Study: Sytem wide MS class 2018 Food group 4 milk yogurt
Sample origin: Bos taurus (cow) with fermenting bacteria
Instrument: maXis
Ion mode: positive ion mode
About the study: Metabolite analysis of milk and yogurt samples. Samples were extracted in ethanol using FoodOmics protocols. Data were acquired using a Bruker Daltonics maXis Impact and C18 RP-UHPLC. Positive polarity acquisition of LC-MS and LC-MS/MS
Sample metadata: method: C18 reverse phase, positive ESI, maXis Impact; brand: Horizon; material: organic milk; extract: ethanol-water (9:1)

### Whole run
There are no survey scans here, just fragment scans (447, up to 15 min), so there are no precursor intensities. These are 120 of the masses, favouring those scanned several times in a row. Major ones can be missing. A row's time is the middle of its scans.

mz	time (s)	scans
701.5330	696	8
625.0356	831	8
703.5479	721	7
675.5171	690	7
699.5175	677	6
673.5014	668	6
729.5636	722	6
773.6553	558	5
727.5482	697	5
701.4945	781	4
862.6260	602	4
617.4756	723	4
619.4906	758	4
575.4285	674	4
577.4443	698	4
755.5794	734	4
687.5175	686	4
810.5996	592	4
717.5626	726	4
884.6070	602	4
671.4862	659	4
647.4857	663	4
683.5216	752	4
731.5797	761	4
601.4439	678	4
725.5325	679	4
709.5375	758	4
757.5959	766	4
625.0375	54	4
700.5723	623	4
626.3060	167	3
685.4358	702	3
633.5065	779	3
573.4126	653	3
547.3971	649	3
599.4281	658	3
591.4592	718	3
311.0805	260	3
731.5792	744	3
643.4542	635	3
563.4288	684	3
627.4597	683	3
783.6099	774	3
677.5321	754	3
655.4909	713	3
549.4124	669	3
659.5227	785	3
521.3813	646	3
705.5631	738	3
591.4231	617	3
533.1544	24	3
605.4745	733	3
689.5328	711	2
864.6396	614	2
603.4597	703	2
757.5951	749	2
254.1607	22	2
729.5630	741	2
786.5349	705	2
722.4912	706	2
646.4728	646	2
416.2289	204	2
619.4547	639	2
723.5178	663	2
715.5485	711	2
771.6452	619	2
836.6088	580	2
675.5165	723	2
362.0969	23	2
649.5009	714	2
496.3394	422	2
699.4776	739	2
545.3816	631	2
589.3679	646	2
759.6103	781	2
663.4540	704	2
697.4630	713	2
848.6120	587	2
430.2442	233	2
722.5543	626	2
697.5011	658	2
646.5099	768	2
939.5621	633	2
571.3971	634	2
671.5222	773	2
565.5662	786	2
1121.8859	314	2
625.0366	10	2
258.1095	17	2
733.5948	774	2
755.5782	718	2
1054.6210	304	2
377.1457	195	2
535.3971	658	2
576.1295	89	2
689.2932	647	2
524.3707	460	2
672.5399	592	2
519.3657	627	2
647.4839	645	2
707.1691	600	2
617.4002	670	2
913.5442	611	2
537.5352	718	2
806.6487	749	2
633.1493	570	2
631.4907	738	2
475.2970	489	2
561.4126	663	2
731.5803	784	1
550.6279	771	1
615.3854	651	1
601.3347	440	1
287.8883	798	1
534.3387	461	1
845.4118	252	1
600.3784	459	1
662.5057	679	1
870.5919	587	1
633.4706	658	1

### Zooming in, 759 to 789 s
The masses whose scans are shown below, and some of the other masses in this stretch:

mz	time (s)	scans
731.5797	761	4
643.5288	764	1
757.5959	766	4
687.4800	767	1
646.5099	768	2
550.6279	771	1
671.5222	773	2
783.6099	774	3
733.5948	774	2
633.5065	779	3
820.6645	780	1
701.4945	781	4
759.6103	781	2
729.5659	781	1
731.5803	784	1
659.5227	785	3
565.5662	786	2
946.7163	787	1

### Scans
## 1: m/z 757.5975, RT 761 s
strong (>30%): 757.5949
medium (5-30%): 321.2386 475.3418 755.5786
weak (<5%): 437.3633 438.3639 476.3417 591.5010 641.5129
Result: Ion formula C45H82NaO7+; adduct and structure open.

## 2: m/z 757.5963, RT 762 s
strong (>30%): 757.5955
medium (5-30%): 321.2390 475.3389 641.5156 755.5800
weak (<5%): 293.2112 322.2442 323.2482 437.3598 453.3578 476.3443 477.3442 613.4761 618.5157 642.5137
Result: Tentative composition C45H82NaO7+.
Peak formulas, by exact mass:
757.5955 = precursor
613.4761 = C37H66NaO5+ (loss of C8H16O2)
453.3578 = C27H49O5+
321.2390 = C18H34NaO3+
293.2112 = C18H29O3+

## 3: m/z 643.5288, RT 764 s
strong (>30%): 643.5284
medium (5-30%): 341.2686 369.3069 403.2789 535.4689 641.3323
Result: Tentative composition C41H71O5+.

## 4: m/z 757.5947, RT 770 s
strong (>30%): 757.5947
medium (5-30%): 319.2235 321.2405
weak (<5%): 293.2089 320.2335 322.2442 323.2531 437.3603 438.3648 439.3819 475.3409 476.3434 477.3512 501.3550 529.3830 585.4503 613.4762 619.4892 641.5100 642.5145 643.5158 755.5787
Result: Tentative composition C45H82NaO7+.
Peak formulas, by exact mass:
757.5947 = precursor
642.5145 = C39H71NaO5+•
641.5100 = C39H70NaO5+ (loss of C6H12O2)
613.4762 = C37H66NaO5+ (loss of C8H16O2)
585.4503 = C35H62NaO5+ (loss of C10H20O2)
529.3830 = C31H54NaO5+
501.3550 = C29H50NaO5+
475.3409 = C29H47O5+
320.2335 = C20H32O3+•
319.2235 = C18H32NaO3+

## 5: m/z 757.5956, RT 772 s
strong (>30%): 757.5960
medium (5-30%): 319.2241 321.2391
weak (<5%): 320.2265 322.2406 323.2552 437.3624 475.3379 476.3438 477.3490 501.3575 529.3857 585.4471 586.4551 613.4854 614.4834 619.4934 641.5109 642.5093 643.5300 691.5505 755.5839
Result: Tentative composition C45H82NaO7+.
Peak formulas, by exact mass:
757.5960 = precursor
691.5505 = C42H75O7+ (loss of C3H7Na)
643.5300 = C41H71O5+
641.5109 = C39H70NaO5+ (loss of C6H12O2)
619.4934 = C38H67O6+ (loss of C7H15NaO)
614.4834 = C37H67NaO5+•
586.4551 = C35H63NaO5+•
585.4471 = C35H62NaO5+ (loss of C10H20O2)
529.3857 = C31H54NaO5+
475.3379 = C27H48NaO5+
437.3624 = C27H49O4+
323.2552 = C18H36NaO3+
321.2391 = C18H34NaO3+
319.2241 = C18H32NaO3+

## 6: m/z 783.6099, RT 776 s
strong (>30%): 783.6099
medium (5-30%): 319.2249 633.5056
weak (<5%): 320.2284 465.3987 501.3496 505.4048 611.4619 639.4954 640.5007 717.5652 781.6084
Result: Tentative composition C47H84NaO7+.
Peak formulas, by exact mass:
639.4954 = C39H68NaO5+ (loss of C8H16O2)
611.4619 = C37H64NaO5+ (loss of C10H20O2)

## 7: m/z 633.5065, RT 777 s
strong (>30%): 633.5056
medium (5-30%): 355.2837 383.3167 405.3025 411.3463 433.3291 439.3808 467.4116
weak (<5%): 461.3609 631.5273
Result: Ion formula C37H70NaO6+; adduct and structure open.

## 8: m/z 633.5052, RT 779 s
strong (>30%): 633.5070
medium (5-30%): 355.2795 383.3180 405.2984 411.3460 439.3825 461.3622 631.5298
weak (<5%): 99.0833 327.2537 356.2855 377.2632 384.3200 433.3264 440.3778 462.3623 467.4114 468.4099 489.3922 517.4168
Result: Ion formula C37H70NaO6+; adduct and structure open. This scan alone may not settle the call.

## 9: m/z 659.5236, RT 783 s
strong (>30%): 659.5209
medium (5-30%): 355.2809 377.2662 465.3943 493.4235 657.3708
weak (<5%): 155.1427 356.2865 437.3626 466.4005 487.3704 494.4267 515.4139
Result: Tentative composition C39H72NaO6+.
Peak formulas, by exact mass:
659.5209 = precursor
465.3943 = C29H53O4+ (loss of C10H19NaO2)
437.3626 = C27H49O4+
355.2809 = C19H40NaO4+
155.1427 = C10H19O+

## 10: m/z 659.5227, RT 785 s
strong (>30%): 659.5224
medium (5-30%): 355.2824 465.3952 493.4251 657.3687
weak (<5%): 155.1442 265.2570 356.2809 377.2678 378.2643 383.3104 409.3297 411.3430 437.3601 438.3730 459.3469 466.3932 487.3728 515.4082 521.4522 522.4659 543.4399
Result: Ion formula C39H72NaO6+; adduct and structure open. This scan alone may not settle the call.

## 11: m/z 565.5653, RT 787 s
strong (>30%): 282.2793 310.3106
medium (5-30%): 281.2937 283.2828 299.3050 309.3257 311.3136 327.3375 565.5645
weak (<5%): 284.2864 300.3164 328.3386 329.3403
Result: [M+H]+ of C36H72N2O2; probably N-[2-(hexadecanoylamino)ethyl]octadecanamide, CCCCCCCCCCCCCCCCCC(=O)NCCNC(=O)CCCCCCCCCCCCCCC or a near isomer.
Peak formulas, by exact mass:
565.5645 = precursor
327.3375 = C20H43N2O+
310.3106 = C20H40NO+
309.3257 = C20H41N2+
299.3050 = C18H39N2O+
282.2793 = C18H36NO+
281.2937 = C18H37N2+

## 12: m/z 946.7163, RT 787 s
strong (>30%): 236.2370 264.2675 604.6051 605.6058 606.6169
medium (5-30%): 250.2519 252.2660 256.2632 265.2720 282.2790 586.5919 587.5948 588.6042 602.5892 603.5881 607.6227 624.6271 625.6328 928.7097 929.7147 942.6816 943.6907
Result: Ion formula C52H100NO13+; adduct and structure open.
Peak formulas, by exact mass:
929.7147 = C52H99NO12+•
928.7097 = C52H98NO12+ (loss of H2O)
624.6271 = C40H82NO3+
606.6169 = C40H80NO2+
588.6042 = C40H78NO+
586.5919 = C40H76NO+
282.2790 = C18H36NO+
264.2675 = C18H34N+
256.2632 = C16H34NO+
250.2519 = C17H32N+
236.2370 = C16H30N+

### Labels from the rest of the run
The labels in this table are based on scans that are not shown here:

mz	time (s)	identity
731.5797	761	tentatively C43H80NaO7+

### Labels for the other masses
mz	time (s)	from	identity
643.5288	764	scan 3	tentatively C41H71O5+
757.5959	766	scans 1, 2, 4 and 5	probably C45H82NaO7+
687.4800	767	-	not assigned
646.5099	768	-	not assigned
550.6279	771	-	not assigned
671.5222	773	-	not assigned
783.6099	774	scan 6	tentatively C47H84NaO7+
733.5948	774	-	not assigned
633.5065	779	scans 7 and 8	probably C37H70NaO6+
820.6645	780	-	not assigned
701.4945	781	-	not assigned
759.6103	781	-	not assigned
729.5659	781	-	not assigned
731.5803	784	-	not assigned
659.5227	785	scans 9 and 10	tentatively C39H72NaO6+
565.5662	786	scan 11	likely N-[2-(hexadecanoylamino)ethyl]octadecanamide or an isomer, C36H72N2O2 [M+H]+, usually a lab contaminant
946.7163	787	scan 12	C52H100NO13+